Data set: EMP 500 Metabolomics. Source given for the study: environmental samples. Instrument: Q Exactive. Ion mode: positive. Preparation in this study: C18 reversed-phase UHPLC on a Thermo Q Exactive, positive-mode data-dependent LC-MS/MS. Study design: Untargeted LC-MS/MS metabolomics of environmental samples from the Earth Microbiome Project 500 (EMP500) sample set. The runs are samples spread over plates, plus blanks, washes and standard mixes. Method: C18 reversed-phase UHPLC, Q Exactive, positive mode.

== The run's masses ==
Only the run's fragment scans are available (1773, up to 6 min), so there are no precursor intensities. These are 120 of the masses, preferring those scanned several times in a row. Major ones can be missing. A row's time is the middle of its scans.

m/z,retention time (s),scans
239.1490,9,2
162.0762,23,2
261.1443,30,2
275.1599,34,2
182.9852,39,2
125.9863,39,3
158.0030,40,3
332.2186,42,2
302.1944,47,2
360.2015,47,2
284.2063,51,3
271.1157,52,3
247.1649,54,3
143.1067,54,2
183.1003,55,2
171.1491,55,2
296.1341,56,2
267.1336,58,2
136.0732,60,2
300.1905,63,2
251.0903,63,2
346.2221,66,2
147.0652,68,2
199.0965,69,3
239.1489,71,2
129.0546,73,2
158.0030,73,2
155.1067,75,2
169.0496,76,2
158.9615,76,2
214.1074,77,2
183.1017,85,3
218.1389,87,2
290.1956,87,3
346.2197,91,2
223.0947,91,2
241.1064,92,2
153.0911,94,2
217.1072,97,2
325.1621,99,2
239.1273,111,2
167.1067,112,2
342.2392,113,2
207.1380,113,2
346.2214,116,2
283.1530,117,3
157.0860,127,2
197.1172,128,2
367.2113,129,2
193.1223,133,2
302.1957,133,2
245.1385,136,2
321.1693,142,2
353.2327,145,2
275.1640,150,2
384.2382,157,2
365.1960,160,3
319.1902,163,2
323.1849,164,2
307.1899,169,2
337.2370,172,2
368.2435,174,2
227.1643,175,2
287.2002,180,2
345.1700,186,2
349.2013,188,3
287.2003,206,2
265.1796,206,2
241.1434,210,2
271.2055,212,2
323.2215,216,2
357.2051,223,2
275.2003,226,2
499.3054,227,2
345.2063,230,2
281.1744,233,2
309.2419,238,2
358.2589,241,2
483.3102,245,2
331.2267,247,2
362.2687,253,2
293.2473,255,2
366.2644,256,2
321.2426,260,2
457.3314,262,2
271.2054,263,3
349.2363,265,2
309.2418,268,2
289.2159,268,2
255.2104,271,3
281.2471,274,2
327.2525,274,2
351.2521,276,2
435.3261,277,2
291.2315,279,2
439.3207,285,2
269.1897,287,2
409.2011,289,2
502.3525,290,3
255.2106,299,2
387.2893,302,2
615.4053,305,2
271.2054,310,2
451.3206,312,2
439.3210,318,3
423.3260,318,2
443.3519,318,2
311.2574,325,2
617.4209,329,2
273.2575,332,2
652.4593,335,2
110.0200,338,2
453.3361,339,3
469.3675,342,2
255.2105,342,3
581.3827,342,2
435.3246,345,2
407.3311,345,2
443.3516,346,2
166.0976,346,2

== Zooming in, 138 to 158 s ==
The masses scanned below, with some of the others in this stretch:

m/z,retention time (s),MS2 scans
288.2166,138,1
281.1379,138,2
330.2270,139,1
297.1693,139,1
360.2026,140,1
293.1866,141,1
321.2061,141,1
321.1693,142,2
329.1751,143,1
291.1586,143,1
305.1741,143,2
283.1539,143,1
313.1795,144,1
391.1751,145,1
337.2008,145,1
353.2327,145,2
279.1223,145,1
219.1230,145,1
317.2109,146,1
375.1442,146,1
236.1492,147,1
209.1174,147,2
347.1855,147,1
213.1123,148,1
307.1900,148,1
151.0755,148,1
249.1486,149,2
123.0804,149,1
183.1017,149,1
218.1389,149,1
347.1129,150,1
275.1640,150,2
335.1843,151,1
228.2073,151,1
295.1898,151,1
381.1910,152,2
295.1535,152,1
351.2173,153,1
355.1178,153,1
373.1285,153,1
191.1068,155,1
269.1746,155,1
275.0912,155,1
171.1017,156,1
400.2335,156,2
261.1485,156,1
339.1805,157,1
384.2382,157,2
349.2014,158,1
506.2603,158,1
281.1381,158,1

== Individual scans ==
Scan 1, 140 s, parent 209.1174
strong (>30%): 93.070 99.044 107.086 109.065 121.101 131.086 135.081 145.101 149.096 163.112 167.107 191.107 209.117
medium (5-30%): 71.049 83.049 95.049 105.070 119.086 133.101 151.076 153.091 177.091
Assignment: Composition C12H17O3+; not identified further. Estimated probability 1.00.
Peak formulas, by exact mass: 71.049: C4H7O+; 83.049: C5H7O+; 93.070: C7H9+; 95.049: C6H7O+; 99.044: C5H7O2+; 105.070: C8H9+; 107.086: C8H11+; 109.065: C7H9O+; 119.086: C9H11+ (C3H6O3 lost); 135.081: C9H11O+ (C3H6O2 lost); 151.076: C9H11O2+ (C3H6O lost); 153.091: C9H13O2+ (C3H4O lost); 163.112: C11H15O+ (CH2O2 lost); 167.107: C10H15O2+ (C2H2O lost); 177.091: C11H13O2+ (CH4O lost); 191.107: C12H15O2+ (H2O lost); 209.117: C12H17O3+ (precursor)

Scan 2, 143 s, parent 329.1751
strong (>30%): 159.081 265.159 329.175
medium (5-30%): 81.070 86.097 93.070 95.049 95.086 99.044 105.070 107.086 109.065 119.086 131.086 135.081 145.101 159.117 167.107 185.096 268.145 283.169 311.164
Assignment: Precursor ion composition C20H25O4+; no structure assigned.
Peak formulas, by exact mass: 81.070: C6H9+; 93.070: C7H9+; 95.049: C6H7O+; 95.086: C7H11+; 99.044: C5H7O2+; 105.070: C8H9+; 107.086: C8H11+; 109.065: C7H9O+; 119.086: C9H11+; 135.081: C9H11O+; 159.081: C11H11O+; 167.107: C10H15O2+; 185.096: C13H13O+; 265.159: C19H21O+ (CH2O2 + H2O lost); 268.145: C18H20O2+•; 283.169: C19H23O2+ (CH2O2 lost); 311.164: C20H23O3+ (H2O lost); 329.175: C20H25O4+ (precursor)

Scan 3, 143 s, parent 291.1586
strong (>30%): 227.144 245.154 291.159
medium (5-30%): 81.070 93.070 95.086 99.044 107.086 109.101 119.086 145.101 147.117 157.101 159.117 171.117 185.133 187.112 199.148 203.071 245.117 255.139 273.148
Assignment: Composition C17H23O4+; not identified further. Estimated probability 1.00.
Peak formulas, by exact mass: 81.070: C6H9+; 93.070: C7H9+; 95.086: C7H11+; 99.044: C5H7O2+; 107.086: C8H11+; 109.101: C8H13+; 119.086: C9H11+; 157.101: C12H13+; 171.117: C13H15+; 185.133: C14H17+; 187.112: C13H15O+; 199.148: C15H19+ (C2H4O4 lost); 203.071: C12H11O3+ (C5H12O lost); 227.144: C16H19O+ (CH2O2 + H2O lost); 245.117: C15H17O3+ (C2H6O lost); 245.154: C16H21O2+ (CH2O2 lost); 255.139: C17H19O2+ (2 H2O lost); 273.148: C17H21O3+ (H2O lost); 291.159: C17H23O4+ (precursor)

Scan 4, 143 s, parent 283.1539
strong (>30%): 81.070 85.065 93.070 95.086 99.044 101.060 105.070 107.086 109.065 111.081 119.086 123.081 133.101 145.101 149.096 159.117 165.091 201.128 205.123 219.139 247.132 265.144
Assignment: Level 3: related to the [M+H-H2O]+ ion of Dihydroartemisinin, CC1CCC2C(C)C(O)OC3OC4(C)CCC1C32OO4, with +O (+15.9949 Da). Ion formula C15H23O5+. The link is tentative.
Peak formulas, by exact mass: 81.070: C6H9+; 85.065: C5H9O+; 93.070: C7H9+; 95.086: C7H11+; 101.060: C5H9O2+; 105.070: C8H9+; 107.086: C8H11+; 109.065: C7H9O+; 111.081: C7H11O+; 119.086: C9H11+; 123.081: C8H11O+; 165.091: C10H13O2+; 201.128: C14H17O+; 205.123: C13H17O2+ (C2H6O3 lost); 219.139: C14H19O2+ (CH2O2 + H2O lost); 247.132: C15H19O3+ (2 H2O lost); 265.144: C15H21O4+ (H2O lost)

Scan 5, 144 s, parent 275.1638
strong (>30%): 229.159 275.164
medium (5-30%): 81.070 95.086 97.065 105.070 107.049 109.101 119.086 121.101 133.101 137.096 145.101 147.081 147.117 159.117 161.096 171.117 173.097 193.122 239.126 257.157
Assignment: Composition C17H23O3+; not identified further. Estimated probability 1.00.
Peak formulas, by exact mass: 81.070: C6H9+; 95.086: C7H11+; 97.065: C6H9O+; 105.070: C8H9+; 107.049: C7H7O+; 109.101: C8H13+; 119.086: C9H11+; 137.096: C9H13O+; 147.081: C10H11O+; 161.096: C11H13O+; 171.117: C13H15+; 173.097: C12H13O+; 193.122: C12H17O2+ (C5H6O lost); 229.159: C16H21O+ (CH2O2 lost); 275.164: C17H23O3+ (precursor)

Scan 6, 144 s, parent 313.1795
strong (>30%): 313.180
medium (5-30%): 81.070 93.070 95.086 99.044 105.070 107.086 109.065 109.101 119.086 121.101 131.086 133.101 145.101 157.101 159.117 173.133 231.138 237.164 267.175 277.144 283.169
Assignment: Composition C20H25O3+; not identified further. Estimated probability 0.99.
Peak formulas, by exact mass: 81.070: C6H9+; 93.070: C7H9+; 95.086: C7H11+; 99.044: C5H7O2+; 105.070: C8H9+; 107.086: C8H11+; 109.065: C7H9O+; 109.101: C8H13+; 119.086: C9H11+; 157.101: C12H13+; 231.138: C15H19O2+ (C5H6O lost); 237.164: C18H21+ (C2H4O3 lost); 267.175: C19H23O+ (CH2O2 lost); 283.169: C19H23O2+ (CH2O lost); 313.180: C20H25O3+ (precursor)

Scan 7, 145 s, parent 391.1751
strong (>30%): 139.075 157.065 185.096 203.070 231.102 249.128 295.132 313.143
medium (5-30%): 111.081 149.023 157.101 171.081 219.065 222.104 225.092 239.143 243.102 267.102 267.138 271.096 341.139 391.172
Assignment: Ion formula probably C21H27O7+. Estimated probability 0.80.
Peak formulas, by exact mass: 111.081: C7H11O+; 139.075: C8H11O2+; 149.023: C8H5O3+; 157.065: C11H9O+; 157.101: C12H13+; 171.081: C12H11O+; 185.096: C13H13O+; 203.070: C12H11O3+; 219.065: C12H11O4+; 222.104: C16H14O+•; 225.092: C15H13O2+; 231.102: C14H15O3+; 239.143: C17H19O+; 243.102: C15H15O3+; 249.128: C18H17O+; 267.138: C18H19O2+; 271.096: C16H15O4+; 295.132: C19H19O3+; 313.143: C19H21O4+ (C2H6O3 lost); 341.139: C20H21O5+; 391.172: C21H27O7+ (precursor)

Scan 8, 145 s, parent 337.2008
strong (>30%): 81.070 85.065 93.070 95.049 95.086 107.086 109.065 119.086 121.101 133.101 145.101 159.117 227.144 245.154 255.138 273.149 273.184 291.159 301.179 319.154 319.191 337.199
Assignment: Composition C19H29O5+; not identified further. Estimated probability 0.99.
Peak formulas, by exact mass: 81.070: C6H9+; 85.065: C5H9O+; 93.070: C7H9+; 95.049: C6H7O+; 95.086: C7H11+; 107.086: C8H11+; 109.065: C7H9O+; 119.086: C9H11+; 227.144: C16H19O+; 245.154: C16H21O2+ (C3H8O3 lost); 255.138: C17H19O2+; 273.149: C17H21O3+; 273.184: C18H25O2+ (CH2O2 + H2O lost); 291.159: C17H23O4+ (C2H6O lost); 301.179: C19H25O3+ (2 H2O lost); 319.191: C19H27O4+ (H2O lost); 337.199: C19H29O5+ (precursor)

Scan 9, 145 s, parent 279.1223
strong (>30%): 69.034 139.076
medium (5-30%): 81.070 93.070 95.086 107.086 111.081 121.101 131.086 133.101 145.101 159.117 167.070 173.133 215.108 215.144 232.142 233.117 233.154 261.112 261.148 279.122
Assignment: Ion formula probably C15H19O5+. Estimated probability 0.78.
Peak formulas, by exact mass: 69.034: C4H5O+; 81.070: C6H9+; 93.070: C7H9+; 95.086: C7H11+; 107.086: C8H11+; 111.081: C7H11O+; 139.076: C8H11O2+; 167.070: C9H11O3+; 215.108: C14H15O2+ (CH2O2 + H2O lost); 233.117: C14H17O3+ (CH2O2 lost); 261.112: C15H17O4+ (H2O lost); 279.122: C15H19O5+ (precursor)

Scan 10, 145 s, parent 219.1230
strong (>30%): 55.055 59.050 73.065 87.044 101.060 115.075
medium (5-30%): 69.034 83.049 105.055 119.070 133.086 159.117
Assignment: Ion C10H19O5+, likely [M+H]+ of C10H18O5; structure open. Estimated probability 0.98.
Peak formulas, by exact mass: 55.055: C4H7+; 59.050: C3H7O+; 69.034: C4H5O+; 73.065: C4H9O+; 83.049: C5H7O+; 87.044: C4H7O2+; 101.060: C5H9O2+; 105.055: C4H9O3+; 115.075: C6H11O2+; 119.070: C5H11O3+
Candidates for C10H18O5 [M+H]+, with the chance of each: 3-(3-hydroxypentanoyloxy)pentanoic acid, CCC(O)CC(=O)OC(CC)CC(=O)O: 8%; methyl 3-(3-hydroxybutanoyloxy)pentanoate, CCC(CC(=O)OC)OC(=O)CC(C)O: 7%; 3-(3-hydroxyhexanoyloxy)butanoic acid, CCCC(O)CC(=O)OC(C)CC(=O)O: 6%; none of these: 79%

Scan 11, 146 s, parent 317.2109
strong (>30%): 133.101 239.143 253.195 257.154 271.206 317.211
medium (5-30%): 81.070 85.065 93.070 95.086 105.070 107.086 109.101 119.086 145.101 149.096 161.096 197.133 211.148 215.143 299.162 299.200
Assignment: Composition C20H29O3+; not identified further. Estimated probability 1.00.
Peak formulas, by exact mass: 81.070: C6H9+; 85.065: C5H9O+; 93.070: C7H9+; 95.086: C7H11+; 105.070: C8H9+; 107.086: C8H11+; 109.101: C8H13+; 119.086: C9H11+; 161.096: C11H13O+; 197.133: C15H17+; 211.148: C16H19+; 215.143: C15H19O+; 239.143: C17H19O+; 253.195: C19H25+ (CH2O2 + H2O lost); 257.154: C17H21O2+ (C3H8O lost); 271.206: C19H27O+ (CH2O2 lost); 299.200: C20H27O2+ (H2O lost); 317.211: C20H29O3+ (precursor)

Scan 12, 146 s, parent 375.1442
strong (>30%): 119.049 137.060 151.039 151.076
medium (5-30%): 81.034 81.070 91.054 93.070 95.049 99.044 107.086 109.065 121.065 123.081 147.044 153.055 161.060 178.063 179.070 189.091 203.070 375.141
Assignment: Composition C20H23O7+; not identified further. Estimated probability 0.99.
Peak formulas, by exact mass: 81.034: C5H5O+; 81.070: C6H9+; 91.054: C7H7+; 93.070: C7H9+; 95.049: C6H7O+; 99.044: C5H7O2+; 107.086: C8H11+; 109.065: C7H9O+; 119.049: C8H7O+; 121.065: C8H9O+; 123.081: C8H11O+; 137.060: C8H9O2+; 147.044: C9H7O2+; 151.039: C8H7O3+; 151.076: C9H11O2+; 153.055: C8H9O3+; 161.060: C10H9O2+; 178.063: C10H10O3+•; 179.070: C10H11O3+; 189.091: C12H13O2+; 203.070: C12H11O3+; 375.141: C20H23O7+ (precursor)

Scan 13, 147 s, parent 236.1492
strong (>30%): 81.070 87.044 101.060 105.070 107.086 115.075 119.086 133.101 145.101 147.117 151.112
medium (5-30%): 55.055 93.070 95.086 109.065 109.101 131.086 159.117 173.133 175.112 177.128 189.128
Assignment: Appears at about the same time as scan 10, and the two masses fit one molecule, C10H18O5, as [M+H]+ there and [M+NH4]+ here. That would make the ion C10H22NO5+.
Peak formulas, by exact mass: 55.055: C4H7+; 81.070: C6H9+; 87.044: C4H7O2+; 93.070: C7H9+; 95.086: C7H11+; 101.060: C5H9O2+; 105.070: C8H9+; 107.086: C8H11+; 109.065: C7H9O+; 109.101: C8H13+; 115.075: C6H11O2+; 119.086: C9H11+

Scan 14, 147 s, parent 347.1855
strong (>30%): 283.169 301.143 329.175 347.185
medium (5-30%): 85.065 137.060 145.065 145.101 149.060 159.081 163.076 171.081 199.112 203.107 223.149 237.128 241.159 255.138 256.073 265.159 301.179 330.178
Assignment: Composition C20H27O5+; not identified further. Estimated probability 0.99.
Peak formulas, by exact mass: 85.065: C5H9O+; 137.060: C8H9O2+; 145.065: C10H9O+; 149.060: C9H9O2+; 159.081: C11H11O+; 163.076: C10H11O2+; 171.081: C12H11O+; 199.112: C14H15O+; 203.107: C13H15O2+; 223.149: C17H19+; 237.128: C17H17O+; 241.159: C17H21O+; 255.138: C17H19O2+ (C3H8O3 lost); 265.159: C19H21O+; 283.169: C19H23O2+ (CH2O2 + H2O lost); 301.143: C18H21O4+ (C2H6O lost); 301.179: C19H25O3+ (CH2O2 lost); 329.175: C20H25O4+ (H2O lost); 347.185: C20H27O5+ (precursor)

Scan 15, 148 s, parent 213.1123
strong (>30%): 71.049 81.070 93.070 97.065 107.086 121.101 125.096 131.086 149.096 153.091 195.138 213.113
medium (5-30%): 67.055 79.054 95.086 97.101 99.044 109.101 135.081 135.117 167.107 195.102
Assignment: Composition C11H17O4+; not identified further. Estimated probability 0.98.
Peak formulas, by exact mass: 67.055: C5H7+; 71.049: C4H7O+; 79.054: C6H7+; 81.070: C6H9+; 93.070: C7H9+; 95.086: C7H11+; 97.065: C6H9O+; 97.101: C7H13+; 99.044: C5H7O2+; 107.086: C8H11+; 109.101: C8H13+; 125.096: C8H13O+ (C3H4O3 lost); 135.081: C9H11O+ (C2H6O3 lost); 153.091: C9H13O2+ (C2H4O2 lost); 167.107: C10H15O2+ (CH2O2 lost); 195.102: C11H15O3+ (H2O lost); 213.113: C11H17O4+ (precursor)

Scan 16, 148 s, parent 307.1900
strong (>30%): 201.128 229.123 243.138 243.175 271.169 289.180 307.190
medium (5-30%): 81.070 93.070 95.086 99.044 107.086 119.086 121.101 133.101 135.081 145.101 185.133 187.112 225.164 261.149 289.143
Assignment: Composition C18H27O4+; not identified further. Estimated probability 0.99.
Peak formulas, by exact mass: 81.070: C6H9+; 93.070: C7H9+; 95.086: C7H11+; 99.044: C5H7O2+; 107.086: C8H11+; 119.086: C9H11+; 135.081: C9H11O+; 185.133: C14H17+; 187.112: C13H15O+; 201.128: C14H17O+; 225.164: C17H21+; 229.123: C15H17O2+; 243.138: C16H19O2+; 243.175: C17H23O+ (CH2O2 + H2O lost); 261.149: C16H21O3+ (C2H6O lost); 271.169: C18H23O2+ (2 H2O lost); 289.180: C18H25O3+ (H2O lost); 307.190: C18H27O4+ (precursor)

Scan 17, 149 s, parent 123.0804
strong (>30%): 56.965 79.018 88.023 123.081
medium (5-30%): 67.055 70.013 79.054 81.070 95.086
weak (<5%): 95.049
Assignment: Ion C8H11O+, likely [M+H]+ of C8H10O; structure open. Estimated probability 0.98.
Peak formulas, by exact mass: 67.055: C5H7+ (C3H4O lost); 79.018: C5H3O+ (C3H8 lost); 79.054: C6H7+ (C2H4O lost); 81.070: C6H9+ (C2H2O lost); 95.049: C6H7O+ (C2H4 lost); 95.086: C7H11+ (CO lost); 123.081: C8H11O+ (precursor)

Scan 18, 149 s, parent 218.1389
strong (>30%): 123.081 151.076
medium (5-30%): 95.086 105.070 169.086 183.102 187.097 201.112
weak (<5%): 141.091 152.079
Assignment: Composition C10H20NO4+; not identified further. Estimated probability 1.00.
Peak formulas, by exact mass: 95.086: C7H11+; 105.070: C8H9+; 123.081: C8H11O+; 141.091: C8H13O2+ (C2H7NO2 lost); 151.076: C9H11O2+; 169.086: C9H13O3+; 183.102: C10H15O3+ (H2O + NH3 lost); 187.097: C9H15O4+ (CH5N lost); 201.112: C10H17O4+ (NH3 lost)

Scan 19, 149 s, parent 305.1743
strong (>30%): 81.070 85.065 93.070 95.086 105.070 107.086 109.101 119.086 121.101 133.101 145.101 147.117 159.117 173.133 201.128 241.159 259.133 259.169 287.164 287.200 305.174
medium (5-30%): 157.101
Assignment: Composition C18H25O4+; not identified further. Estimated probability 1.00.
Peak formulas, by exact mass: 81.070: C6H9+; 85.065: C5H9O+; 93.070: C7H9+; 95.086: C7H11+; 105.070: C8H9+; 107.086: C8H11+; 109.101: C8H13+; 119.086: C9H11+; 157.101: C12H13+; 201.128: C14H17O+; 241.159: C17H21O+ (CH2O2 + H2O lost); 259.133: C16H19O3+ (C2H6O lost); 259.169: C17H23O2+ (CH2O2 lost); 287.164: C18H23O3+ (H2O lost); 305.174: C18H25O4+ (precursor)

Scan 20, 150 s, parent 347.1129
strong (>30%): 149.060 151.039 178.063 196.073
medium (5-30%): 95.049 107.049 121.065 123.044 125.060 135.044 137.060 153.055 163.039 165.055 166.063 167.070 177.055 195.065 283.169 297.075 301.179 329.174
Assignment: Ion C18H19O7+, likely [M+H]+ of C18H18O7; structure open. Estimated probability 0.92.
Peak formulas, by exact mass: 95.049: C6H7O+; 107.049: C7H7O+; 121.065: C8H9O+; 123.044: C7H7O2+; 125.060: C7H9O2+; 135.044: C8H7O2+; 137.060: C8H9O2+; 149.060: C9H9O2+; 151.039: C8H7O3+; 153.055: C8H9O3+; 163.039: C9H7O3+; 165.055: C9H9O3+; 167.070: C9H11O3+; 177.055: C10H9O3+; 178.063: C10H10O3+•; 195.065: C10H11O4+; 196.073: C10H12O4+•; 297.075: C17H13O5+
Candidates for C18H18O7 [M+H]+, with the chance of each: COc1cc(C(=O)C(CO)Oc2ccc(C=O)cc2OC)ccc1O (in silico): 16%; none of these: 84%

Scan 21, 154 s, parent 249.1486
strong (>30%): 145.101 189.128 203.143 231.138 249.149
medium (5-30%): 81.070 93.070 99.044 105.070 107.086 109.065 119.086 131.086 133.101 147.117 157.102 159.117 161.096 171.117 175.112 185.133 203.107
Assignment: Composition C15H21O3+; not identified further. Estimated probability 1.00.
Peak formulas, by exact mass: 81.070: C6H9+; 93.070: C7H9+; 99.044: C5H7O2+; 105.070: C8H9+; 107.086: C8H11+; 109.065: C7H9O+; 119.086: C9H11+; 157.102: C12H13+ (C3H8O3 lost); 161.096: C11H13O+ (C4H8O2 lost); 171.117: C13H15+ (C2H6O3 lost); 175.112: C12H15O+ (C3H6O2 lost); 185.133: C14H17+ (CH2O2 + H2O lost); 189.128: C13H17O+ (C2H4O2 lost); 203.107: C13H15O2+ (C2H6O lost); 203.143: C14H19O+ (CH2O2 lost); 231.138: C15H19O2+ (H2O lost); 249.149: C15H21O3+ (precursor)

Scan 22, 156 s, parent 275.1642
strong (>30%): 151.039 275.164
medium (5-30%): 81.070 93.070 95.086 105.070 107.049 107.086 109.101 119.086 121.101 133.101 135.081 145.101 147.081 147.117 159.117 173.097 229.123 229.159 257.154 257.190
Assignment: Composition C17H23O3+; not identified further. Estimated probability 1.00.
Peak formulas, by exact mass: 81.070: C6H9+; 93.070: C7H9+; 95.086: C7H11+; 105.070: C8H9+; 107.049: C7H7O+; 107.086: C8H11+; 109.101: C8H13+; 119.086: C9H11+; 135.081: C9H11O+; 147.081: C10H11O+; 151.039: C8H7O3+; 173.097: C12H13O+; 229.123: C15H17O2+ (C2H6O lost); 229.159: C16H21O+ (CH2O2 lost); 257.154: C17H21O2+ (H2O lost); 275.164: C17H23O3+ (precursor)

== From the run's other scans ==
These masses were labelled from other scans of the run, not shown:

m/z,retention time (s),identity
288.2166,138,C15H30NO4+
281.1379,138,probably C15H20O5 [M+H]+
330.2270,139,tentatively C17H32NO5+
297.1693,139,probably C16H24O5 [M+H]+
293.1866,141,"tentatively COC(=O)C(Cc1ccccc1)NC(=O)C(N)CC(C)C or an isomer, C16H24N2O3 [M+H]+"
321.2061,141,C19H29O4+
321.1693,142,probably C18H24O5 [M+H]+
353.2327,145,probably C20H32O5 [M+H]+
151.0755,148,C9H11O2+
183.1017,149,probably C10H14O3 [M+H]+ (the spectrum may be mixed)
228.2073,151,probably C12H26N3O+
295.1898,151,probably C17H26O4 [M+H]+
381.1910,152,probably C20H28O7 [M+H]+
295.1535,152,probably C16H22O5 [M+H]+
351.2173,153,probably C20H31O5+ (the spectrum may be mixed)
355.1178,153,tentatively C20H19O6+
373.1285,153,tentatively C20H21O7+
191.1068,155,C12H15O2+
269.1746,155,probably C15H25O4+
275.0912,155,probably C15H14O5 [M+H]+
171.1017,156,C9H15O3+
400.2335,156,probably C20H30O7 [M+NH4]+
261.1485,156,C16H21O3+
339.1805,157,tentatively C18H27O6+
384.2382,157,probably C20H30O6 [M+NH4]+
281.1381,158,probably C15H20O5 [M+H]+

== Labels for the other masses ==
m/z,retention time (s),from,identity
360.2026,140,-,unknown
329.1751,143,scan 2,C20H25O4+
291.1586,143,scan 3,C17H23O4+
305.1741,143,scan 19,C18H25O4+
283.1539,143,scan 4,C15H23O5+
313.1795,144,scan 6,C20H25O3+
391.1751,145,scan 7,tentatively C21H27O7+
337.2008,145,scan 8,C19H29O5+
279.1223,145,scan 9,tentatively C15H19O5+
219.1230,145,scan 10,probably C10H18O5 [M+H]+
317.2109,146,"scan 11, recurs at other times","C20H29O3+ (perhaps background, or a peak's tail)"
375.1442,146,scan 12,C20H23O7+
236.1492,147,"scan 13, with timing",probably [M+NH4]+ of the molecule that gives 219.1230 (C10H18O5)
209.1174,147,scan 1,C12H17O3+
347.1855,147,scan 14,C20H27O5+
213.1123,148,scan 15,C11H17O4+
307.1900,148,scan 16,C18H27O4+
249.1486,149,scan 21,C15H21O3+
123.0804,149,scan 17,probably C8H10O [M+H]+
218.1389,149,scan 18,C10H20NO4+
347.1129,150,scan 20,probably C18H18O7 [M+H]+
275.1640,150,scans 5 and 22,C17H23O3+
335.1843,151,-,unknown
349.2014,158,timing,probably [M+H-H2O]+ of the molecule that gives 384.2382 (C20H30O6)
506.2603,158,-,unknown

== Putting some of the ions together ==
- At 145 s, 2 masses probably come from one molecule, C10H18O5: 219.1230 [M+H]+ and 236.1492 [M+NH4]+.
- At 157 s, 2 masses probably come from one molecule, C20H30O6: 384.2382 [M+NH4]+ and 349.2014 [M+H-H2O]+.